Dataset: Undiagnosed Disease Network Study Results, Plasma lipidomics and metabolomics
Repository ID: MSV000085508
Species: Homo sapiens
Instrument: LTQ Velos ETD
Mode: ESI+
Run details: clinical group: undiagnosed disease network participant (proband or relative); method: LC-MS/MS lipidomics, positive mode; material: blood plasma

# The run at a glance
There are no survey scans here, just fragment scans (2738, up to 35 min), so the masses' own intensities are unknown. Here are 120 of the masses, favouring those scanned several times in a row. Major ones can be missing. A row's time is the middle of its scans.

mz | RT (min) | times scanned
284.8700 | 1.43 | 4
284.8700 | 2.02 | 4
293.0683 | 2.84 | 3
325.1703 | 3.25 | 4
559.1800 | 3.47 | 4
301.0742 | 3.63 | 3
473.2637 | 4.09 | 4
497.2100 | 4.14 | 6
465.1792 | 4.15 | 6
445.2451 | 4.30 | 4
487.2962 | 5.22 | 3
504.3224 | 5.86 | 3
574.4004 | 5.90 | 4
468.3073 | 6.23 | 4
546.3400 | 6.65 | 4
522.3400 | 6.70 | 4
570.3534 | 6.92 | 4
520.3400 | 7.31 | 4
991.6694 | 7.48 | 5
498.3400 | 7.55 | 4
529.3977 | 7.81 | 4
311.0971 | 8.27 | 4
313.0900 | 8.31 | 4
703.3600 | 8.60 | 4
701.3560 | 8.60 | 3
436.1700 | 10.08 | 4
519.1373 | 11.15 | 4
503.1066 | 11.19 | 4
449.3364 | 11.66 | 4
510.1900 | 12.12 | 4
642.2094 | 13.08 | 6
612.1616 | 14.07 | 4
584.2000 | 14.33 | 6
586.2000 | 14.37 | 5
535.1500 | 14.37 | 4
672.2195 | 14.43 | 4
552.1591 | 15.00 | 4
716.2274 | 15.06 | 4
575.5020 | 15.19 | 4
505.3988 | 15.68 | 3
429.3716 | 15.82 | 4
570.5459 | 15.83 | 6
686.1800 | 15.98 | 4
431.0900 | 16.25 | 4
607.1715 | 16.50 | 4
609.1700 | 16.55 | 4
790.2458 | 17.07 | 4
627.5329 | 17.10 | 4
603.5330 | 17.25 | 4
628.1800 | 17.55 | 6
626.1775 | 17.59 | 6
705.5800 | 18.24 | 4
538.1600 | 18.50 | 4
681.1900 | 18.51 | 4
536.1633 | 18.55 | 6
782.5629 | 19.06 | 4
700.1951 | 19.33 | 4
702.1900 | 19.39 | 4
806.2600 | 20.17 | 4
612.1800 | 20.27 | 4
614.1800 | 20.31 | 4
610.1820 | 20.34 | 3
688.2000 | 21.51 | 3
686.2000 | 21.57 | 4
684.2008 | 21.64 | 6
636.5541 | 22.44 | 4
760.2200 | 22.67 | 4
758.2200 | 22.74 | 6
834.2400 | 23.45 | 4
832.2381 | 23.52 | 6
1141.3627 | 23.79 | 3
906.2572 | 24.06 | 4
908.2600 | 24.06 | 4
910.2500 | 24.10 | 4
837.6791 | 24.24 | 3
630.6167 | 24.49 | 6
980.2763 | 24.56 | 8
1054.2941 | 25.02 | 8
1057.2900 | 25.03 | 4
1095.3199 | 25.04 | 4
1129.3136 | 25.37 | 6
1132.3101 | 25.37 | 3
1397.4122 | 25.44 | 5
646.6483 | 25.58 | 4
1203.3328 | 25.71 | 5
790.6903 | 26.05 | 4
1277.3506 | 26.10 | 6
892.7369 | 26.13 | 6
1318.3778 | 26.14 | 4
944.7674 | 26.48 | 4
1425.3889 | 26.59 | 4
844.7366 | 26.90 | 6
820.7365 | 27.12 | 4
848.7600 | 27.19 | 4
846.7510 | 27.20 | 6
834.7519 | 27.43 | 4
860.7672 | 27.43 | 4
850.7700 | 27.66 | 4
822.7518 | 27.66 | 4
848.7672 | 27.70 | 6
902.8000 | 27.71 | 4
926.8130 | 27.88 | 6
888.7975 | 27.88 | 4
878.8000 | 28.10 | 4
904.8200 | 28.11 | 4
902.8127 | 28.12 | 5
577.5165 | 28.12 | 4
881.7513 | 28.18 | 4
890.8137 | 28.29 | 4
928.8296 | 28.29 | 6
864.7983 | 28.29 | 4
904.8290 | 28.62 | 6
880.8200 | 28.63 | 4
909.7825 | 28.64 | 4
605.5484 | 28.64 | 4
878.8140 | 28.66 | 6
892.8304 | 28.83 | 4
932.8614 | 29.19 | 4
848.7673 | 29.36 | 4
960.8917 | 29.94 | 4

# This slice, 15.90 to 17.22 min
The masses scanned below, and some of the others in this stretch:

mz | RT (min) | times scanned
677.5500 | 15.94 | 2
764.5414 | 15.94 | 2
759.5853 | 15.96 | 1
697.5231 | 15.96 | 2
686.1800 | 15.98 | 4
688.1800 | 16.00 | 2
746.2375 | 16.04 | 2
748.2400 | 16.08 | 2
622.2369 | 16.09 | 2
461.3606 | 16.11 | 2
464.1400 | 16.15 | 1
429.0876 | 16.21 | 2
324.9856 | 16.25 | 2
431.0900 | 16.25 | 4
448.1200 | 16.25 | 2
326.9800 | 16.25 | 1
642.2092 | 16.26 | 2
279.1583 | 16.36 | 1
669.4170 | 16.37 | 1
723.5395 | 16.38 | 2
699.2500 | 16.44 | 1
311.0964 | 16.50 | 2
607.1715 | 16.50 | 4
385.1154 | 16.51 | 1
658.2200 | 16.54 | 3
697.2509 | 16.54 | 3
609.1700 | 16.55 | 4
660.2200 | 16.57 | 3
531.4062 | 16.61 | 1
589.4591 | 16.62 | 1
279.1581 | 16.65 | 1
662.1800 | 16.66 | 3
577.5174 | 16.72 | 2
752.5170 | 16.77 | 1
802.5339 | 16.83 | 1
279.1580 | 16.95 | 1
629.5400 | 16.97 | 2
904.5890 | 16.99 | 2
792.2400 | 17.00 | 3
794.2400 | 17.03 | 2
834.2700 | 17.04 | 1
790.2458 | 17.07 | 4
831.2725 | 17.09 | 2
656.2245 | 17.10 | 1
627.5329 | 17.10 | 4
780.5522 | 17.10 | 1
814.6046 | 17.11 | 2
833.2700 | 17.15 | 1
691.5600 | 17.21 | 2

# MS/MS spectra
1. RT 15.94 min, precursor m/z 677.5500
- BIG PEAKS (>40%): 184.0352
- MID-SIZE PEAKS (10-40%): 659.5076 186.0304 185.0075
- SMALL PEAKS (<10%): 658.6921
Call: Reads as inorganic or metal-containing ion. This scan alone may not settle the call.

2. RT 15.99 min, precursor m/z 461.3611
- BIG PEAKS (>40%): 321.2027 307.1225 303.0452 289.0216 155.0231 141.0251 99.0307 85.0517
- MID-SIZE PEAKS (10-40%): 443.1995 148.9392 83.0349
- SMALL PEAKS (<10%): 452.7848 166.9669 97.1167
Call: Tentative composition C29H49O4+. This scan alone may not settle the call. Some main peaks are unassigned, so the spectrum may be mixed.

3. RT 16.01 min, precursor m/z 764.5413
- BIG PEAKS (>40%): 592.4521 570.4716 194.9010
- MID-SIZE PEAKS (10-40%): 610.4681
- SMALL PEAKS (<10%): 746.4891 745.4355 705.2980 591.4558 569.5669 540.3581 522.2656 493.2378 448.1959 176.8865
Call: Tentative composition C40H79NO10P+. This scan alone may not settle the call.

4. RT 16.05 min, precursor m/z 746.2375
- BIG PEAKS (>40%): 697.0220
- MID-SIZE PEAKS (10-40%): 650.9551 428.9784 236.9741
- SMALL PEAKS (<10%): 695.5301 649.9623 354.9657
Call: Reads as siloxane background ion. This scan alone may not settle the call.

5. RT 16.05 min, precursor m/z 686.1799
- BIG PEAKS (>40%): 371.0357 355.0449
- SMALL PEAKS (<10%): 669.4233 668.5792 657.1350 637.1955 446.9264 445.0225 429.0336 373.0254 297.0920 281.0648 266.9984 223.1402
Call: Reads as siloxane background ion. This scan alone may not settle the call.

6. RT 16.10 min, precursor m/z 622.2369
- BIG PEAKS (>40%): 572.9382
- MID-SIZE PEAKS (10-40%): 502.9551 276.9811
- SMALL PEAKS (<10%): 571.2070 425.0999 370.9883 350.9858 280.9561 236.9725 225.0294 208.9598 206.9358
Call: Reads as siloxane background ion. This scan alone may not settle the call.

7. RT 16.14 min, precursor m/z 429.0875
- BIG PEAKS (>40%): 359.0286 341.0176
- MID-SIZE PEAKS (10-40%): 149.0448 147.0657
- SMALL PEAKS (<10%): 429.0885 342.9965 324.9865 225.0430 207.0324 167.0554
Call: Reads as siloxane background ion.

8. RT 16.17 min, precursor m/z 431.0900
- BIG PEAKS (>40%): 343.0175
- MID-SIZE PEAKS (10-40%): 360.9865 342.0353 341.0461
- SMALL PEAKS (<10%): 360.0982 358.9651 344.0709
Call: Reads as inorganic or metal-containing ion. This scan alone may not settle the call.

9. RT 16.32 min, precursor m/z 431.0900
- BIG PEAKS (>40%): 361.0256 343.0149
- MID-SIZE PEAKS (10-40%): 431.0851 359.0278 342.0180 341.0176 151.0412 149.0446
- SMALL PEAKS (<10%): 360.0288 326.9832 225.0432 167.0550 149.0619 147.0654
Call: Reads as inorganic or metal-containing ion. This scan alone may not settle the call.

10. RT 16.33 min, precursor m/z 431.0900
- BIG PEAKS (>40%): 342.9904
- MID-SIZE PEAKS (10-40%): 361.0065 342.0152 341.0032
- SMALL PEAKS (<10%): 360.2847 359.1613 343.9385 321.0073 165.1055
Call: Reads as inorganic or metal-containing ion. This scan alone may not settle the call.

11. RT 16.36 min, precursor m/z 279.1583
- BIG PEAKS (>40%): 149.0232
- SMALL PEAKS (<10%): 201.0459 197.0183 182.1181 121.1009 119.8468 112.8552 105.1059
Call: C16H23O4+; most likely C16H22O4 as [M+H]+. No structure assigned. Likely class: Benzene and substituted derivatives.
Annotated peaks:
149.0232: C8H5O3+ (C8H18O lost)

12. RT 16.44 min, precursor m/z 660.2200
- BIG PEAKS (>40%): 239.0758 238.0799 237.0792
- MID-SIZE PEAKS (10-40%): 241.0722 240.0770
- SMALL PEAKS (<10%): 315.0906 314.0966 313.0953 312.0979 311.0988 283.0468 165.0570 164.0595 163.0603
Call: Tentative formulas, best first: C31H38N3O11S+, score 0.15.

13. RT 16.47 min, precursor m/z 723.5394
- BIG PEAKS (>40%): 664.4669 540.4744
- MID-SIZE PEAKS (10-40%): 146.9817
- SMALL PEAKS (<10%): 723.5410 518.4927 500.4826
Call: Tentatively the lipid SM 34:2;O2 (C39H77N2O6P, [M+Na]+).
Annotated peaks:
146.9817: C2H5NaO4P+
664.4669: C36H68NNaO6P+ (C3H9N lost)
723.5410: C39H77N2NaO6P+ precursor

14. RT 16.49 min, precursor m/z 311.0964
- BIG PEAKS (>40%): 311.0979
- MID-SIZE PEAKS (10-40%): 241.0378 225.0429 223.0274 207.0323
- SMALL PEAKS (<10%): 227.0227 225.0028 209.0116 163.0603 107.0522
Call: Reads as siloxane background ion.

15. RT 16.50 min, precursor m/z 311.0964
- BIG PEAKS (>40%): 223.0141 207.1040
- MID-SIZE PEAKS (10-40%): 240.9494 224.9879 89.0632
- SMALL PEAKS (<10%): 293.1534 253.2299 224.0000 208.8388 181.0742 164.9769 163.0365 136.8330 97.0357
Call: Reads as siloxane background ion. This scan alone may not settle the call.

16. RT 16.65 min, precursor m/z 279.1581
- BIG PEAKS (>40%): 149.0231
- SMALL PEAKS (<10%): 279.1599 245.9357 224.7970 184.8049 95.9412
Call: C16H23O4+; most likely C16H22O4 as [M+H]+. No structure assigned. Likely class: Benzene and substituted derivatives.
Annotated peaks:
149.0231: C8H5O3+ (C8H18O lost)
279.1599: C16H23O4+ precursor
Structure candidates for C16H22O4 [M+H]+, most likely first:
Octyl hydrogen phthalate, CCCCCCCCOC(=O)c1ccccc1C(=O)O: 0.26
Dibutyl phthalate, CCCCOC(=O)c1ccccc1C(=O)OCCCC: 0.07
Diisobutyl phthalate, CC(C)COC(=O)c1ccccc1C(=O)OCC(C)C: 0.07
not listed: 0.60

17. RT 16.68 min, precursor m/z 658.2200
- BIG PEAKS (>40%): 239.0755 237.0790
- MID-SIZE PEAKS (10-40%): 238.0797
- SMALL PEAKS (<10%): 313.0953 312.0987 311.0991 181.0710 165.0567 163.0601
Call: Tentative formulas, best first: C29H37N3NaO13+, score 0.38.

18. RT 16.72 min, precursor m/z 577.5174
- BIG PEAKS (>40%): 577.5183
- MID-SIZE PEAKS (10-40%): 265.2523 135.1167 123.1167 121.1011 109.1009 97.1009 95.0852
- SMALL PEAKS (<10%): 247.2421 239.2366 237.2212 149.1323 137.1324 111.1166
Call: The ion is C37H69O4+. Likely class: Glycerolipids.
Annotated peaks:
95.0852: C7H11+
97.1009: C7H13+
109.1009: C8H13+
111.1166: C8H15+
121.1011: C9H13+
123.1167: C9H15+
135.1167: C10H15+
137.1324: C10H17+
149.1323: C11H17+
237.2212: C16H29O+
239.2366: C16H31O+
247.2421: C18H31+
265.2523: C18H33O+
577.5183: C37H69O4+ precursor

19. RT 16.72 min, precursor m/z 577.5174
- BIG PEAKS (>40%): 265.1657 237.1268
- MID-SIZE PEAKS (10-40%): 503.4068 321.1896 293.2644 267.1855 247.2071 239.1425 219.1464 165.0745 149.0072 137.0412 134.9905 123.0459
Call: The ion is C37H69O4+. This scan alone may not settle the call.

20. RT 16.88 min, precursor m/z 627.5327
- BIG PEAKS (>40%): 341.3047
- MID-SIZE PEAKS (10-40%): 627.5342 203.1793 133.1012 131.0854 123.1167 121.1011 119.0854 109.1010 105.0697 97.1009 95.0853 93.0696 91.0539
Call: Tentative composition C41H71O4+.
Annotated peaks:
91.0539: C7H7+
93.0696: C7H9+
95.0853: C7H11+
97.1009: C7H13+
105.0697: C8H9+
109.1010: C8H13+
119.0854: C9H11+
121.1011: C9H13+
123.1167: C9H15+
131.0854: C10H11+
133.1012: C10H13+
203.1793: C15H23+
341.3047: C21H41O3+
627.5342: C41H71O4+ precursor

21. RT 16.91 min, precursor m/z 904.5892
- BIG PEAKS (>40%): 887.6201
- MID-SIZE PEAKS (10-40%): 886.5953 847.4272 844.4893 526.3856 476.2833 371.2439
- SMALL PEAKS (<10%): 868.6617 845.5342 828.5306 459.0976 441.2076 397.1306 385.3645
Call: Tentative composition C47H87NO13P+. This scan alone may not settle the call. Some main peaks are unassigned, so the spectrum may be mixed.

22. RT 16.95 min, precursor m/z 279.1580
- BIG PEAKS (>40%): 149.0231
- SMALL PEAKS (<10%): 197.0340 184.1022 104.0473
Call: C16H23O4+; most likely C16H22O4 as [M+H]+. No structure assigned.
Annotated peaks:
149.0231: C8H5O3+ (C8H18O lost)
Structure candidates for C16H22O4 [M+H]+, most likely first:
Dibutyl phthalate, CCCCOC(=O)c1ccccc1C(=O)OCCCC: 0.27
Diisobutyl phthalate, CC(C)COC(=O)c1ccccc1C(=O)OCC(C)C: 0.05
Octyl hydrogen phthalate, CCCCCCCCOC(=O)c1ccccc1C(=O)O: 0.05
not listed: 0.63

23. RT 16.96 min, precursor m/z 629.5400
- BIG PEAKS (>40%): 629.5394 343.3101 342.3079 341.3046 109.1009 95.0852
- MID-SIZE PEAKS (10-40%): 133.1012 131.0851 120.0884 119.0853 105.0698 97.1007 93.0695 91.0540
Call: Tentative composition C41H71O4+. Likely class: Glycerolipids. What was isolated is the M+2 isotope of that ion.

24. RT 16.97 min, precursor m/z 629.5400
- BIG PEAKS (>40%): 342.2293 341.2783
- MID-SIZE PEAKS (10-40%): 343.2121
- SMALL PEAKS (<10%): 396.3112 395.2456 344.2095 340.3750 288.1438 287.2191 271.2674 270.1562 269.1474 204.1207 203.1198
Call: Tentative composition C41H71O4+. What was isolated is the M+2 isotope of that ion.

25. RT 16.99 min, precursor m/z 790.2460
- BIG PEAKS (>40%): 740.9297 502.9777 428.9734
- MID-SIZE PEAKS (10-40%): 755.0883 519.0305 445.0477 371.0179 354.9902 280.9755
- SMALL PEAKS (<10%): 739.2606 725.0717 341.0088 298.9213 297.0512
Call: Reads as siloxane background ion. This scan alone may not settle the call.

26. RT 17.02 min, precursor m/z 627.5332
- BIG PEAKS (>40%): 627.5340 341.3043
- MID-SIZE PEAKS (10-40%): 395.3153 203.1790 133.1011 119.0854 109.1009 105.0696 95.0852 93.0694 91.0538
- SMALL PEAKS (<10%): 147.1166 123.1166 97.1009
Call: Tentative composition C41H71O4+.
Annotated peaks:
91.0538: C7H7+
93.0694: C7H9+
95.0852: C7H11+
97.1009: C7H13+
105.0696: C8H9+
109.1009: C8H13+
119.0854: C9H11+
123.1166: C9H15+
133.1011: C10H13+
147.1166: C11H15+
203.1790: C15H23+
341.3043: C21H41O3+
395.3153: C24H43O4+
627.5340: C41H71O4+ precursor

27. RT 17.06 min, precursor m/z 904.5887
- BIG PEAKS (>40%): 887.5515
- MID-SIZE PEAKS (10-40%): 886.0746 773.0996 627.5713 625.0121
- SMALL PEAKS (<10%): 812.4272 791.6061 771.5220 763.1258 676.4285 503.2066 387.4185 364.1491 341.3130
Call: Tentative composition C47H87NO13P+.

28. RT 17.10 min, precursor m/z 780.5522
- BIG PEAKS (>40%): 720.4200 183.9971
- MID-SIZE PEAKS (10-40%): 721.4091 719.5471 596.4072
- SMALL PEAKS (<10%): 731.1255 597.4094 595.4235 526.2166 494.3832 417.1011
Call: Tentative composition C44H79NO8P+. Some main peaks are unassigned, so the spectrum may be mixed.

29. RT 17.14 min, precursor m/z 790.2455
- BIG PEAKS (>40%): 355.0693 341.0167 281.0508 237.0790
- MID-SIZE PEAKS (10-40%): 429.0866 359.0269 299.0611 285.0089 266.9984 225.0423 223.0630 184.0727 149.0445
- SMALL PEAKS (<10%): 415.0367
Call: Fragments with one fitting formula: 149.0445 C5H9O5+.

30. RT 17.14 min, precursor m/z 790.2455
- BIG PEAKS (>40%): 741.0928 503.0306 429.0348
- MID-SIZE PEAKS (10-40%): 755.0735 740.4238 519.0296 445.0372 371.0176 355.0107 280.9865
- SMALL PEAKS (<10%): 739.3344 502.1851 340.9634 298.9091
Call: Reads as siloxane background ion. This scan alone may not settle the call.

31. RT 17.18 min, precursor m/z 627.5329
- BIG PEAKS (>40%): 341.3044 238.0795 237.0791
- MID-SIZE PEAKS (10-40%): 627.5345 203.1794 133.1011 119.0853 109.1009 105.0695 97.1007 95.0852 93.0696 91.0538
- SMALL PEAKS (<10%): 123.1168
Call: Tentative composition C41H71O4+.
Annotated peaks:
91.0538: C7H7+
93.0696: C7H9+
95.0852: C7H11+
97.1007: C7H13+
105.0695: C8H9+
109.1009: C8H13+
119.0853: C9H11+
123.1168: C9H15+
133.1011: C10H13+
203.1794: C15H23+
341.3044: C21H41O3+
627.5345: C41H71O4+ precursor

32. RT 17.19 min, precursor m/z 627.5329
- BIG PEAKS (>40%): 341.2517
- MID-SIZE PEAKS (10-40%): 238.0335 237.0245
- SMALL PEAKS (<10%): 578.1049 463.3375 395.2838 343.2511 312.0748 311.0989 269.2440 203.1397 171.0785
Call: The ion is C41H71O4+. This scan alone may not settle the call. Some main peaks are unassigned, so the spectrum may be mixed.

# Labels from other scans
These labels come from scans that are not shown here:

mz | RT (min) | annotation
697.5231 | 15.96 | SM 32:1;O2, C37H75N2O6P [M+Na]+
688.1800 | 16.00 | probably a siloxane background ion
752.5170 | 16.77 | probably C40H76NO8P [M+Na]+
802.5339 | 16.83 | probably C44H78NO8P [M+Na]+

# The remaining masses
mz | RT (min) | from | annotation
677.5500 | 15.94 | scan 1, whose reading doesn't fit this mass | not assigned
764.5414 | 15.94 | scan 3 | tentatively C40H79NO10P+
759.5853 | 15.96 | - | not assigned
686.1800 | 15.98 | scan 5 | probably a siloxane background ion
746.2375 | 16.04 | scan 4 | probably a siloxane background ion
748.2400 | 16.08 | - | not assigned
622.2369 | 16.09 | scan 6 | probably a siloxane background ion
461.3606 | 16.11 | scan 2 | tentatively C29H49O4+ (the spectrum may be mixed)
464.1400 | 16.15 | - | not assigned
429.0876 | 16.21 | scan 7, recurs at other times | probably a siloxane background ion (perhaps background, or a peak's tail)
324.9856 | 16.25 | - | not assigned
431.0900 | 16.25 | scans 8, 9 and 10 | probably an inorganic or metal-containing ion
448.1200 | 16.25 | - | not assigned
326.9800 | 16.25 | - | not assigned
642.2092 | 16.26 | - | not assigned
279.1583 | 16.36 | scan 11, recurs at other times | probably C16H22O4 [M+H]+ (perhaps background, or a peak's tail)
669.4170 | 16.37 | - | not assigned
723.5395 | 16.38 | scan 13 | tentatively SM 34:2;O2, C39H77N2O6P [M+Na]+
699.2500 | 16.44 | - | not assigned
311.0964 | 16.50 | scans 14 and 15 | probably a siloxane background ion
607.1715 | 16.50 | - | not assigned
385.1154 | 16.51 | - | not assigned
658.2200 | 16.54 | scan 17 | not assigned
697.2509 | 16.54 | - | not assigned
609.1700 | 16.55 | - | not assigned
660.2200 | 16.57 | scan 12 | not assigned
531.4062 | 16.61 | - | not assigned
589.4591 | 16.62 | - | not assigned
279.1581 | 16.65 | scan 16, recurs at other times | probably C16H22O4 [M+H]+ (perhaps background, or a peak's tail)
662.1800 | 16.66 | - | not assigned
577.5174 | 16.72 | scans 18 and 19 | C37H69O4+
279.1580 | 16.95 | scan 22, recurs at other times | probably C16H22O4 [M+H]+ (perhaps background, or a peak's tail)
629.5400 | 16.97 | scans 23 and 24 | perhaps an isotope peak of C41H71O4+
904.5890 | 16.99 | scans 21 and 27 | tentatively C47H87NO13P+ (the spectrum may be mixed)
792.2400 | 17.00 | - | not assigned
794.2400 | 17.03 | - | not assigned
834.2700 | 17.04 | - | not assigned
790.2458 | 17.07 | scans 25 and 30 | probably a siloxane background ion
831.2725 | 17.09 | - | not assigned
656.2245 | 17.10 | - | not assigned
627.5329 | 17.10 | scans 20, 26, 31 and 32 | tentatively C41H71O4+
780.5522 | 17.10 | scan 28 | tentatively C44H79NO8P+ (the spectrum may be mixed)
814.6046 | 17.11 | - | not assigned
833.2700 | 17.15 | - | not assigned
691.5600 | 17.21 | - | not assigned